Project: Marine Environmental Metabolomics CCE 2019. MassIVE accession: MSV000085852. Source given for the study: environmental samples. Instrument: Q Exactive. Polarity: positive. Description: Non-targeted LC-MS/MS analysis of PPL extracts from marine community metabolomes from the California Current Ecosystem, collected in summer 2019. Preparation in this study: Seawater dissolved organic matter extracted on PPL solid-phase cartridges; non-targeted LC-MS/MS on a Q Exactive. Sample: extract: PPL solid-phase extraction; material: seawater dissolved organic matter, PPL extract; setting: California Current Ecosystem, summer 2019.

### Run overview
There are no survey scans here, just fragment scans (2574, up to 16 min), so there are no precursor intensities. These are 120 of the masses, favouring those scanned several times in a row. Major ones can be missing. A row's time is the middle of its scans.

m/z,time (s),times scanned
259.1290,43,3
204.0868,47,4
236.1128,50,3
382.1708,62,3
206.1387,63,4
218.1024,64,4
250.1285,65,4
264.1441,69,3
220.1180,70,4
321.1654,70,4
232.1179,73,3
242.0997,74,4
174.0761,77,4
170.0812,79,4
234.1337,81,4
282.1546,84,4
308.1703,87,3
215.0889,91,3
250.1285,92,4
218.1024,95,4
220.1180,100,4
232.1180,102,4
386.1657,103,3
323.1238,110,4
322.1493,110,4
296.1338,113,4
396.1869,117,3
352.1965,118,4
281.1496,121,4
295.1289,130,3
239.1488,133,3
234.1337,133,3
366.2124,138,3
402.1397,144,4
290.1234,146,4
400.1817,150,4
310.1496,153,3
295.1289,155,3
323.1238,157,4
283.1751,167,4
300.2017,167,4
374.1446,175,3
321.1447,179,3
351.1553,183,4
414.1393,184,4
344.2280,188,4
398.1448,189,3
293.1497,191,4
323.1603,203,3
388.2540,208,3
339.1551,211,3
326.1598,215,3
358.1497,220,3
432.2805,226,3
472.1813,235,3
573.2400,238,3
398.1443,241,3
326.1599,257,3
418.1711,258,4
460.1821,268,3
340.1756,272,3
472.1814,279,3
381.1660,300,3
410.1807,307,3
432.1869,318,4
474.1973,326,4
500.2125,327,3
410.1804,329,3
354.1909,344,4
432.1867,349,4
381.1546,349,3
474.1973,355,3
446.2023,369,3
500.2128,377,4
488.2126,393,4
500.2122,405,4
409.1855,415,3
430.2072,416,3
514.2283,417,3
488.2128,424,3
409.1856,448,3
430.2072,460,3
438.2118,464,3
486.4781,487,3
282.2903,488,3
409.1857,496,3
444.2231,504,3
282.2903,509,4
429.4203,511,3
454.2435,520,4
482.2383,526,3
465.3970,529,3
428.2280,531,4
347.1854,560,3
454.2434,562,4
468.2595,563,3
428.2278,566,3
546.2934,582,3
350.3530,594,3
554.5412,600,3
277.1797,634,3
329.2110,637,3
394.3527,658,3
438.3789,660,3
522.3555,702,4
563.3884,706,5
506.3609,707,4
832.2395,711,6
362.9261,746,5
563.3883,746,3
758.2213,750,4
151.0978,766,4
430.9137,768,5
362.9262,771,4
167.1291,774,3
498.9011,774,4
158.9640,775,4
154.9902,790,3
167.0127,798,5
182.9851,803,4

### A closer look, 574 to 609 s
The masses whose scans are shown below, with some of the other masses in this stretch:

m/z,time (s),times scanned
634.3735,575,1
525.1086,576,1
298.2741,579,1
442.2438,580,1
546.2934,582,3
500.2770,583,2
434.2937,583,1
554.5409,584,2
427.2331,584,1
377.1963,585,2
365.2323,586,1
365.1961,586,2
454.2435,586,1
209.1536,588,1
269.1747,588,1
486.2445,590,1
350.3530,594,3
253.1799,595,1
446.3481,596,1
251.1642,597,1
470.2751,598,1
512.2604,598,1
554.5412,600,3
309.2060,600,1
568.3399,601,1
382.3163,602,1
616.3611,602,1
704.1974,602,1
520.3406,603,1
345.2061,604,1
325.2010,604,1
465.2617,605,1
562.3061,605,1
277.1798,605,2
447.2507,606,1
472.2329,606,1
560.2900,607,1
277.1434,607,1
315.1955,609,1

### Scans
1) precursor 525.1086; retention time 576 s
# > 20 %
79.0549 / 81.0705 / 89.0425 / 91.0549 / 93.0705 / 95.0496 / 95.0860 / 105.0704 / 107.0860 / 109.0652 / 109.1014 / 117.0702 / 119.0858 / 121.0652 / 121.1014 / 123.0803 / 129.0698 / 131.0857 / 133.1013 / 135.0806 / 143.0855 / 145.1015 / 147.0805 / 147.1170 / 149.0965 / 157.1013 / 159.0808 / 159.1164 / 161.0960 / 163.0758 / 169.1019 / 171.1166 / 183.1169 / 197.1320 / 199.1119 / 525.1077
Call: Formula only (level 4): ion C19H25O17+; adduct uncertain.
Peak formulas, by exact mass:
- 79.0549: C6H7+
- 81.0705: C6H9+
- 91.0549: C7H7+
- 93.0705: C7H9+
- 95.0496: C6H7O+
- 95.0860: C7H11+
- 105.0704: C8H9+
- 107.0860: C8H11+
- 109.0652: C7H9O+
- 109.1014: C8H13+
- 117.0702: C9H9+
- 119.0858: C9H11+
- 121.0652: C8H9O+
- 121.1014: C9H13+
- 123.0803: C8H11O+
- 129.0698: C10H9+
- 131.0857: C10H11+
- 133.1013: C10H13+
- 135.0806: C9H11O+
- 143.0855: C11H11+
- 145.1015: C11H13+
- 147.0805: C10H11O+
- 147.1170: C11H15+
- 149.0965: C10H13O+
- 157.1013: C12H13+
- 159.0808: C11H11O+
- 159.1164: C12H15+
- 161.0960: C11H13O+
- 163.0758: C10H11O2+
- 169.1019: C13H13+
- 171.1166: C13H15+
- 183.1169: C14H15+
- 199.1119: C14H15O+
- 525.1077: C19H25O17+ precursor

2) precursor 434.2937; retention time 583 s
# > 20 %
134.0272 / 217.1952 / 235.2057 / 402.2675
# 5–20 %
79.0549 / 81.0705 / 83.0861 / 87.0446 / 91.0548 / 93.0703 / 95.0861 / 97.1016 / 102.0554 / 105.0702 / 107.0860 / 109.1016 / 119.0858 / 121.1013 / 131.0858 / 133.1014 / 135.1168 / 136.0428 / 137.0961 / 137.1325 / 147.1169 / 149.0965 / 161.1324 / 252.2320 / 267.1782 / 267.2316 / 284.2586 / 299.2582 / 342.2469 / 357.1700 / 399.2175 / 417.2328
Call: Likely formula C22H43NO5S ([M+H]+, ion C22H44NO5S+). Estimated probability 0.94. Class: Carboxylic acids and derivatives.
Peak formulas, by exact mass:
- 79.0549: C6H7+
- 81.0705: C6H9+
- 83.0861: C6H11+
- 87.0446: C4H7O2+
- 91.0548: C7H7+
- 93.0703: C7H9+
- 95.0861: C7H11+
- 97.1016: C7H13+
- 102.0554: C4H8NO2+
- 105.0702: C8H9+
- 107.0860: C8H11+
- 109.1016: C8H13+
- 119.0858: C9H11+
- 121.1013: C9H13+
- 131.0858: C10H11+
- 133.1014: C10H13+
- 134.0272: C4H8NO2S+
- 135.1168: C10H15+
- 136.0428: C4H10NO2S+
- 137.0961: C9H13O+
- 137.1325: C10H17+
- 147.1169: C11H15+
- 149.0965: C10H13O+
- 161.1324: C12H17+
- 217.1952: C16H25+
- 235.2057: C16H27O+
- 252.2320: C16H30NO+
- 284.2586: C17H34NO2+
- 299.2582: C18H35O3+
- 342.2469: C19H36NO2S+
- 402.2675: C21H40NO4S+

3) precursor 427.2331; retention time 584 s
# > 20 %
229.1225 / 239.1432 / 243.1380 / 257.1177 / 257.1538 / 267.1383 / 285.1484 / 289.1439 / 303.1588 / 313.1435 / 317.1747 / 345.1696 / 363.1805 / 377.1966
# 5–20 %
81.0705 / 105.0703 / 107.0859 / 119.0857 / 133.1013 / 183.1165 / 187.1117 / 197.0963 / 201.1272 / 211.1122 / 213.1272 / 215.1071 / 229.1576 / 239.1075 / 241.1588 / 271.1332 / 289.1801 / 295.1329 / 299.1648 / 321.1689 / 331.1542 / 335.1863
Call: Best ion formula, uncertain: C22H35O8+. Estimated probability 0.75.
Peak formulas, by exact mass:
- 81.0705: C6H9+
- 105.0703: C8H9+
- 107.0859: C8H11+
- 119.0857: C9H11+
- 133.1013: C10H13+
- 183.1165: C14H15+
- 187.1117: C13H15O+
- 197.0963: C14H13O+
- 201.1272: C14H17O+
- 211.1122: C15H15O+
- 213.1272: C15H17O+
- 215.1071: C14H15O2+
- 229.1225: C15H17O2+
- 289.1801: C18H25O3+
- 295.1329: C19H19O3+
- 299.1648: C19H23O3+
- 313.1435: C19H21O4+
- 317.1747: C19H25O4+
- 331.1542: C19H23O5+
- 335.1863: C19H27O5+
- 345.1696: C20H25O5+
- 363.1805: C20H27O6+
- 377.1966: C21H29O6+

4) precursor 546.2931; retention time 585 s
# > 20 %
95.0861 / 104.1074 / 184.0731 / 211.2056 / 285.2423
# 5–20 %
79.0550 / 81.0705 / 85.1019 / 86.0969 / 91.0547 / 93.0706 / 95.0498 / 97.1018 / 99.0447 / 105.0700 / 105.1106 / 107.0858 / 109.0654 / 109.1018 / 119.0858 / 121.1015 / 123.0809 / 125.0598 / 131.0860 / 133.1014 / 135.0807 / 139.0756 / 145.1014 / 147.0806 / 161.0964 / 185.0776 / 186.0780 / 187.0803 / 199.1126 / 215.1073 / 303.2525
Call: Best ion formula, uncertain: C23H48NO11S+. Estimated probability 0.54.
Peak formulas, by exact mass:
- 79.0550: C6H7+
- 81.0705: C6H9+
- 85.1019: C6H13+
- 91.0547: C7H7+
- 93.0706: C7H9+
- 95.0498: C6H7O+
- 95.0861: C7H11+
- 97.1018: C7H13+
- 99.0447: C5H7O2+
- 105.0700: C8H9+
- 107.0858: C8H11+
- 109.0654: C7H9O+
- 109.1018: C8H13+
- 119.0858: C9H11+
- 121.1015: C9H13+
- 123.0809: C8H11O+
- 125.0598: C7H9O2+
- 131.0860: C10H11+
- 133.1014: C10H13+
- 135.0807: C9H11O+
- 139.0756: C8H11O2+
- 145.1014: C11H13+
- 147.0806: C10H11O+
- 161.0964: C11H13O+
- 199.1126: C14H15O+
- 211.2056: C14H27O+
- 215.1073: C14H15O2+
- 285.2423: C17H33O3+

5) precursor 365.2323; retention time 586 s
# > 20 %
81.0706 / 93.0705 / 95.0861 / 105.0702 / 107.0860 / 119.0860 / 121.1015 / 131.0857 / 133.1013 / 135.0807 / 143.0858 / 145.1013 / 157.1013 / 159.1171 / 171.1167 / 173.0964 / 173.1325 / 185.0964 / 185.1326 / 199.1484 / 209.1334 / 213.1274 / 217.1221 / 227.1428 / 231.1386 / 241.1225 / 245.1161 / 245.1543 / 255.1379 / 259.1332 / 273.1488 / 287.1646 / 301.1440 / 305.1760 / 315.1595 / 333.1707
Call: Likely formula C21H32O5 ([M+H]+, ion C21H33O5+). Estimated probability 0.78.
Peak formulas, by exact mass:
- 81.0706: C6H9+
- 93.0705: C7H9+
- 95.0861: C7H11+
- 105.0702: C8H9+
- 107.0860: C8H11+
- 119.0860: C9H11+
- 121.1015: C9H13+
- 131.0857: C10H11+
- 133.1013: C10H13+
- 135.0807: C9H11O+
- 143.0858: C11H11+
- 145.1013: C11H13+
- 157.1013: C12H13+
- 159.1171: C12H15+
- 171.1167: C13H15+
- 173.0964: C12H13O+
- 173.1325: C13H17+
- 185.0964: C13H13O+
- 185.1326: C14H17+
- 199.1484: C15H19+
- 217.1221: C14H17O2+
- 231.1386: C15H19O2+
- 245.1543: C16H21O2+
- 287.1646: C18H23O3+
- 305.1760: C18H25O4+

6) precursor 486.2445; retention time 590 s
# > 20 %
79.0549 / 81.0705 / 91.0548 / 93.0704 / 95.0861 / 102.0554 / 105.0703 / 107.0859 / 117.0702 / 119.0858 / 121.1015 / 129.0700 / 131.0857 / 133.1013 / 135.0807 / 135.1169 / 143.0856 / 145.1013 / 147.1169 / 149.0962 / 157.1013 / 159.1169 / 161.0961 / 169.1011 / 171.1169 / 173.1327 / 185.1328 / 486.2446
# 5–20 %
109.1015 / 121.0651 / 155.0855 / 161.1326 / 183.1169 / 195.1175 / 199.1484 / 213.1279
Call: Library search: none. Formula candidates: C22H36N3O9+, score 0.46. Low-mass fragments fit 173.1327 C13H17+, 171.1169 C13H15+, 169.1011 C13H13+, 161.1326 C12H17+, 161.0961 C11H13O+, 159.1169 C12H15+, 157.1013 C12H13+, 155.0855 C12H11+, 149.0962 C10H13O+, 147.1169 C11H15+, 145.1013 C11H13+, 143.0856 C11H11+, 135.1169 C10H15+, 135.0807 C9H11O+, 133.1013 C10H13+, 131.0857 C10H11+, 129.0700 C10H9+, 121.1015 C9H13+, 121.0651 C8H9O+, 119.0858 C9H11+, 117.0702 C9H9+, 109.1015 C8H13+, 107.0859 C8H11+, 105.0703 C8H9+, 102.0554 C4H8NO2+, 95.0861 C7H11+, 93.0704 C7H9+, 91.0548 C7H7+, 81.0705 C6H9+, 79.0549 C6H7+. Often a marker: 91.0548 (benzyl or tropylium); isomers are possible.

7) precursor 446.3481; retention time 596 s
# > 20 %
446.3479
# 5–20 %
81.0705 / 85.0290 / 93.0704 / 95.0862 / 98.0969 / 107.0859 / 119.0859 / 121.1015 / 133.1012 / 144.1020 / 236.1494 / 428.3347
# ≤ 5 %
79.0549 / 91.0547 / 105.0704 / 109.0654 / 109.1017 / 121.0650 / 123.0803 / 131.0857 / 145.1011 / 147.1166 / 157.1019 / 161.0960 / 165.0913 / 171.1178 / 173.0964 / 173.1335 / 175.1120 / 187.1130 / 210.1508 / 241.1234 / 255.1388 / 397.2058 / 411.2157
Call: Likely formula C24H47NO6 ([M+H]+, ion C24H48NO6+). Estimated probability 0.82.
Peak formulas, by exact mass:
- 79.0549: C6H7+
- 81.0705: C6H9+
- 85.0290: C4H5O2+
- 91.0547: C7H7+
- 93.0704: C7H9+
- 95.0862: C7H11+
- 98.0969: C6H12N+
- 105.0704: C8H9+
- 107.0859: C8H11+
- 109.0654: C7H9O+
- 109.1017: C8H13+
- 119.0859: C9H11+
- 121.0650: C8H9O+
- 121.1015: C9H13+
- 123.0803: C8H11O+
- 131.0857: C10H11+
- 133.1012: C10H13+
- 144.1020: C7H14NO2+
- 145.1011: C11H13+
- 147.1166: C11H15+
- 157.1019: C12H13+
- 161.0960: C11H13O+
- 165.0913: C10H13O2+
- 171.1178: C13H15+
- 173.0964: C12H13O+
- 173.1335: C13H17+
- 175.1120: C12H15O+
- 187.1130: C13H15O+
- 236.1494: C10H22NO5+
- 446.3479: C24H48NO6+ precursor

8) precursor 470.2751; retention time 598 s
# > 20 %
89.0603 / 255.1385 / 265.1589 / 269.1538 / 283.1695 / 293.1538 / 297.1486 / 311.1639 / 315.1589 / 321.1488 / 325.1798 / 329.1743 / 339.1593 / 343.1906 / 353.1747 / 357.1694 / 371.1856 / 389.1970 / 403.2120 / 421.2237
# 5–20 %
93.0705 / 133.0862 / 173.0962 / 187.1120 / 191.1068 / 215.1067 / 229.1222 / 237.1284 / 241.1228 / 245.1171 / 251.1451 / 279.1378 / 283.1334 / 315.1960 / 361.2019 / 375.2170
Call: Likely formula C24H36O8 ([M+NH4]+, ion C24H40NO8+). Estimated probability 0.98.
Peak formulas, by exact mass:
- 89.0603: C4H9O2+
- 93.0705: C7H9+
- 133.0862: C6H13O3+
- 173.0962: C12H13O+
- 187.1120: C13H15O+
- 191.1068: C12H15O2+
- 215.1067: C14H15O2+
- 229.1222: C15H17O2+
- 237.1284: C17H17O+
- 241.1228: C16H17O2+
- 245.1171: C15H17O3+
- 255.1385: C17H19O2+
- 325.1798: C21H25O3+
- 339.1593: C21H23O4+
- 343.1906: C21H27O4+
- 353.1747: C22H25O4+
- 361.2019: C21H29O5+
- 371.1856: C22H27O5+
- 375.2170: C22H31O5+
- 389.1970: C22H29O6+
- 403.2120: C23H31O6+
- 421.2237: C23H33O7+

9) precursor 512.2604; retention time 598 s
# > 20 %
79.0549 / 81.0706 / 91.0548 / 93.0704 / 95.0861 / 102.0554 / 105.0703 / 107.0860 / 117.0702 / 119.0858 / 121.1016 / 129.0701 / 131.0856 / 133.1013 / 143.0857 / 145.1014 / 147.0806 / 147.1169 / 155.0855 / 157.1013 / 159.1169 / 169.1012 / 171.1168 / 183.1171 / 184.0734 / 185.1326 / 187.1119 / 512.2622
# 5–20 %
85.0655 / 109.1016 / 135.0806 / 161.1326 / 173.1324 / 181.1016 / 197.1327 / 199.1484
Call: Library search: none. Formula candidates: C24H38N3O9+, score 0.47. Low-mass fragments fit 173.1324 C13H17+, 171.1168 C13H15+, 169.1012 C13H13+, 161.1326 C12H17+, 159.1169 C12H15+, 157.1013 C12H13+, 155.0855 C12H11+, 147.1169 C11H15+, 145.1014 C11H13+, 143.0857 C11H11+, 135.0806 C9H11O+, 133.1013 C10H13+, 131.0856 C10H11+, 129.0701 C10H9+, 121.1016 C9H13+, 119.0858 C9H11+, 117.0702 C9H9+, 109.1016 C8H13+, 107.0860 C8H11+, 105.0703 C8H9+, 102.0554 C4H8NO2+, 95.0861 C7H11+, 93.0704 C7H9+, 91.0548 C7H7+, 85.0655 C5H9O+, 81.0706 C6H9+, 79.0549 C6H7+. Often a marker: 91.0548 (benzyl or tropylium); isomers are possible.

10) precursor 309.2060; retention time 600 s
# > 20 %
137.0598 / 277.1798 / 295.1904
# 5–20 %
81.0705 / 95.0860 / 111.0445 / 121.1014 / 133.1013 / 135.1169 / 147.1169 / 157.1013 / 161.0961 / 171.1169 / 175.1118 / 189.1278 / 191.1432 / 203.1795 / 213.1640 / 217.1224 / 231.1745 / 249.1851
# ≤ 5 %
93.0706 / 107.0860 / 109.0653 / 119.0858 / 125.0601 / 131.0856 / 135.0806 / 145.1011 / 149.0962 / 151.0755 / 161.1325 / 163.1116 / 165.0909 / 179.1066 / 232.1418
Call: Likely formula C18H28O4 ([M+H]+, ion C18H29O4+). Estimated probability 0.79.
Peak formulas, by exact mass:
- 81.0705: C6H9+
- 93.0706: C7H9+
- 95.0860: C7H11+
- 107.0860: C8H11+
- 109.0653: C7H9O+
- 111.0445: C6H7O2+
- 119.0858: C9H11+
- 121.1014: C9H13+
- 125.0601: C7H9O2+
- 131.0856: C10H11+
- 133.1013: C10H13+
- 135.1169: C10H15+
- 137.0598: C8H9O2+
- 147.1169: C11H15+
- 149.0962: C10H13O+
- 157.1013: C12H13+
- 161.0961: C11H13O+
- 161.1325: C12H17+
- 163.1116: C11H15O+
- 165.0909: C10H13O2+
- 175.1118: C12H15O+
- 179.1066: C11H15O2+
- 189.1278: C13H17O+
- 191.1432: C13H19O+
- 203.1795: C15H23+
- 213.1640: C16H21+
- 231.1745: C16H23O+
- 249.1851: C16H25O2+
- 277.1798: C17H25O3+
- 295.1904: C17H27O4+

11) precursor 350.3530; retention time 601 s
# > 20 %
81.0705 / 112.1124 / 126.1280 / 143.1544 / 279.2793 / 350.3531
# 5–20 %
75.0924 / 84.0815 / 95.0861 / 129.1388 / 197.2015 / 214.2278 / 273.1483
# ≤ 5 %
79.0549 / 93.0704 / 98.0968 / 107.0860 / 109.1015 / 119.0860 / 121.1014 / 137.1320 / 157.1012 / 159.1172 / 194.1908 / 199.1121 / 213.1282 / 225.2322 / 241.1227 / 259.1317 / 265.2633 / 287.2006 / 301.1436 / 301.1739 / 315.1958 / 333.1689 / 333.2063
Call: Tentatively CC(C)=CCCC(C)=CCCC(C)=CCNCCCNCCCCN or a related isomer (C22H43N3, [M+H]+). Estimated probability 0.51. Class: Organonitrogen compounds.
Peak formulas, by exact mass:
- 75.0924: C3H11N2+
- 79.0549: C6H7+
- 81.0705: C6H9+
- 84.0815: C5H10N+
- 93.0704: C7H9+
- 95.0861: C7H11+
- 98.0968: C6H12N+
- 107.0860: C8H11+
- 109.1015: C8H13+
- 112.1124: C7H14N+
- 119.0860: C9H11+
- 121.1014: C9H13+
- 126.1280: C8H16N+
- 129.1388: C7H17N2+
- 137.1320: C10H17+
- 143.1544: C8H19N2+
- 157.1012: C12H13+
- 159.1172: C12H15+
- 194.1908: C13H24N+
- 197.2015: C12H25N2+
- 214.2278: C12H28N3+
- 225.2322: C14H29N2+
- 279.2793: C18H35N2+
- 350.3531: C22H44N3+ precursor

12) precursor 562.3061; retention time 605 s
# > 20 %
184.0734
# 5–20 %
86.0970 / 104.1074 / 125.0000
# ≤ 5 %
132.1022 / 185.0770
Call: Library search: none. No formula scored well. Low-mass fragments fit 104.1074 C5H14NO+, 86.0970 C5H12N+. Often a marker: 104.1074 (choline); isomers are possible.

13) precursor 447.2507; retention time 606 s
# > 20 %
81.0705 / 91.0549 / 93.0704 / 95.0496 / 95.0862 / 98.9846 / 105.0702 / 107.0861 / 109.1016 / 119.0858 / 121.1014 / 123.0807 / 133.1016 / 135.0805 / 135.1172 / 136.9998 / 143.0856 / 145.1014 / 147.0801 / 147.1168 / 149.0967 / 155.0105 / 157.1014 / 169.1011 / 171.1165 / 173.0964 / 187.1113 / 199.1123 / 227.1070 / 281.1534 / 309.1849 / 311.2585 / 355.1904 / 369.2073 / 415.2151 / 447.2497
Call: Best ion formula, uncertain: C22H40O7P+. This ion alone may not settle the call. Estimated probability 0.77.
Peak formulas, by exact mass:
- 81.0705: C6H9+
- 91.0549: C7H7+
- 93.0704: C7H9+
- 95.0496: C6H7O+
- 95.0862: C7H11+
- 98.9846: H4O4P+
- 105.0702: C8H9+
- 107.0861: C8H11+
- 109.1016: C8H13+
- 119.0858: C9H11+
- 121.1014: C9H13+
- 123.0807: C8H11O+
- 133.1016: C10H13+
- 135.0805: C9H11O+
- 135.1172: C10H15+
- 136.9998: C3H6O4P+
- 143.0856: C11H11+
- 145.1014: C11H13+
- 147.0801: C10H11O+
- 147.1168: C11H15+
- 149.0967: C10H13O+
- 155.0105: C3H8O5P+
- 157.1014: C12H13+
- 169.1011: C13H13+
- 171.1165: C13H15+
- 173.0964: C12H13O+
- 199.1123: C14H15O+
- 227.1070: C15H15O2+
- 309.1849: C21H25O2+
- 311.2585: C19H35O3+
- 355.1904: C15H32O7P+
- 447.2497: C22H40O7P+ precursor

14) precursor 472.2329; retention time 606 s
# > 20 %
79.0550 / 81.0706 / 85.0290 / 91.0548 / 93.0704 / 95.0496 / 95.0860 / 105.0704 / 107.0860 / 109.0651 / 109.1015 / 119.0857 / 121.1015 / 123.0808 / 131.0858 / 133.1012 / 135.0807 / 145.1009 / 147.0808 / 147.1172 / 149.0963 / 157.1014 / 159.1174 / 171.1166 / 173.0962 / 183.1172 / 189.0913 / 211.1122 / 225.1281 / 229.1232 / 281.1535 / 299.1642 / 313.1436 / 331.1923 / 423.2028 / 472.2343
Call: Best ion formula, uncertain: C26H34NO7+. Estimated probability 0.52.
Peak formulas, by exact mass:
- 79.0550: C6H7+
- 81.0706: C6H9+
- 85.0290: C4H5O2+
- 91.0548: C7H7+
- 93.0704: C7H9+
- 95.0496: C6H7O+
- 95.0860: C7H11+
- 105.0704: C8H9+
- 107.0860: C8H11+
- 109.0651: C7H9O+
- 109.1015: C8H13+
- 119.0857: C9H11+
- 121.1015: C9H13+
- 123.0808: C8H11O+
- 131.0858: C10H11+
- 133.1012: C10H13+
- 135.0807: C9H11O+
- 145.1009: C11H13+
- 147.0808: C10H11O+
- 147.1172: C11H15+
- 149.0963: C10H13O+
- 157.1014: C12H13+
- 159.1174: C12H15+
- 171.1166: C13H15+
- 173.0962: C12H13O+
- 183.1172: C14H15+
- 189.0913: C12H13O2+
- 211.1122: C15H15O+
- 225.1281: C16H17O+
- 229.1232: C15H17O2+
- 281.1535: C19H21O2+
- 299.1642: C19H23O3+
- 313.1436: C19H21O4+
- 331.1923: C20H27O4+
- 472.2343: C26H34NO7+ precursor

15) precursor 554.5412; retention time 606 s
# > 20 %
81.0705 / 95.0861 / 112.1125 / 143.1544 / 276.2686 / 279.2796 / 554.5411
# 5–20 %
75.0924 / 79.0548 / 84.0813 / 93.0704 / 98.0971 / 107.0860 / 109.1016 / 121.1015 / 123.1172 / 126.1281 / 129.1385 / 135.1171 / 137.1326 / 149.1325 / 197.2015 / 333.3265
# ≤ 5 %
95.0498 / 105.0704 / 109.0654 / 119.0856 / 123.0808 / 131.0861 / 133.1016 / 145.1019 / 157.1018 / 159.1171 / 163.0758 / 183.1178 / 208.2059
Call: Best ion formula, uncertain: C37H68N3+. Estimated probability 0.57.
Peak formulas, by exact mass:
- 75.0924: C3H11N2+
- 79.0548: C6H7+
- 81.0705: C6H9+
- 84.0813: C5H10N+
- 93.0704: C7H9+
- 95.0861: C7H11+
- 98.0971: C6H12N+
- 105.0704: C8H9+
- 107.0860: C8H11+
- 109.1016: C8H13+
- 112.1125: C7H14N+
- 119.0856: C9H11+
- 121.1015: C9H13+
- 123.1172: C9H15+
- 126.1281: C8H16N+
- 129.1385: C7H17N2+
- 131.0861: C10H11+
- 133.1016: C10H13+
- 135.1171: C10H15+
- 137.1326: C10H17+
- 143.1544: C8H19N2+
- 145.1019: C11H13+
- 149.1325: C11H17+
- 197.2015: C12H25N2+
- 276.2686: C19H34N+
- 279.2796: C18H35N2+
- 333.3265: C22H41N2+
- 554.5411: C37H68N3+ precursor

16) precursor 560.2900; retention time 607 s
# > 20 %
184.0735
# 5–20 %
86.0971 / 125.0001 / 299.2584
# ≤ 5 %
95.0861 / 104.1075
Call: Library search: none. Formula candidates: C27H48NO7P2+, score 0.49. Low-mass fragments fit 86.0971 C5H12N+.

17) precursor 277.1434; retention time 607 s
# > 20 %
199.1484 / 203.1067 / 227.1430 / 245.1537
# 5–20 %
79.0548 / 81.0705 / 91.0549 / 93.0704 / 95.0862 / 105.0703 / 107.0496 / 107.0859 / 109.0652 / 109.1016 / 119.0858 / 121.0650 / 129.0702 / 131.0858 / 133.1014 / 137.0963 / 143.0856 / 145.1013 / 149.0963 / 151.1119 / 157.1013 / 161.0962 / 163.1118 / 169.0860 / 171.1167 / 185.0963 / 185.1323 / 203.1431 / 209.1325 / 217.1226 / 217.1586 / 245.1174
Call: The ion is C16H21O4+. A better scan would help confirm this. Estimated probability 0.98.
Peak formulas, by exact mass:
- 79.0548: C6H7+
- 81.0705: C6H9+
- 91.0549: C7H7+
- 93.0704: C7H9+
- 95.0862: C7H11+
- 105.0703: C8H9+
- 107.0496: C7H7O+
- 107.0859: C8H11+
- 109.0652: C7H9O+
- 109.1016: C8H13+
- 119.0858: C9H11+
- 121.0650: C8H9O+
- 129.0702: C10H9+
- 131.0858: C10H11+
- 133.1014: C10H13+
- 137.0963: C9H13O+
- 143.0856: C11H11+
- 145.1013: C11H13+
- 149.0963: C10H13O+
- 151.1119: C10H15O+
- 157.1013: C12H13+
- 161.0962: C11H13O+
- 163.1118: C11H15O+
- 169.0860: C9H13O3+
- 171.1167: C13H15+
- 185.0963: C13H13O+
- 185.1323: C14H17+
- 199.1484: C15H19+
- 203.1067: C13H15O2+
- 203.1431: C14H19O+
- 217.1226: C14H17O2+
- 245.1174: C15H17O3+

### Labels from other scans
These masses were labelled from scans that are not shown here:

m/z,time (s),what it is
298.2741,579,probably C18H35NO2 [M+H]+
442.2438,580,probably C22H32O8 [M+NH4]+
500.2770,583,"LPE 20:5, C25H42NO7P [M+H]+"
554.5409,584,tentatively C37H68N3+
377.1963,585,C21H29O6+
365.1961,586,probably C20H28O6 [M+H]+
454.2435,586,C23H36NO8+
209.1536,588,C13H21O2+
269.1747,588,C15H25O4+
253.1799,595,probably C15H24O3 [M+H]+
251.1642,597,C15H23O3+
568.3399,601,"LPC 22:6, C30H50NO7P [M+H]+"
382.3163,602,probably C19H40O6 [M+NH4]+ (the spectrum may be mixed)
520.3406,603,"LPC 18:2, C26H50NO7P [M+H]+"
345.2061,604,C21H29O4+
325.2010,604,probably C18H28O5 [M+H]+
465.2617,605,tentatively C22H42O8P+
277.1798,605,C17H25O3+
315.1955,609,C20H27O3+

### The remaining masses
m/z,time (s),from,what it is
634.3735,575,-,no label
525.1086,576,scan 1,C19H25O17+
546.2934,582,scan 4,tentatively C23H48NO11S+
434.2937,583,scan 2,probably C22H43NO5S [M+H]+
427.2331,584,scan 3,tentatively C22H35O8+
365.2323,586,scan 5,probably C21H32O5 [M+H]+
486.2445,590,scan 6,no label
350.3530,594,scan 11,"tentatively CC(C)=CCCC(C)=CCCC(C)=CCNCCCNCCCCN or an isomer, C22H43N3 [M+H]+"
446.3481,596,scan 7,probably C24H47NO6 [M+H]+
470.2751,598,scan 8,probably C24H36O8 [M+NH4]+
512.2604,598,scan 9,no label
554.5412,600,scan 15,tentatively C37H68N3+
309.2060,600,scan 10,probably C18H28O4 [M+H]+
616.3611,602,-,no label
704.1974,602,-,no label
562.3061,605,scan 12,no label
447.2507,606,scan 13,tentatively C22H40O7P+
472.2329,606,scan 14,tentatively C26H34NO7+
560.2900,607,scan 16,no label
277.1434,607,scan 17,probably C16H21O4+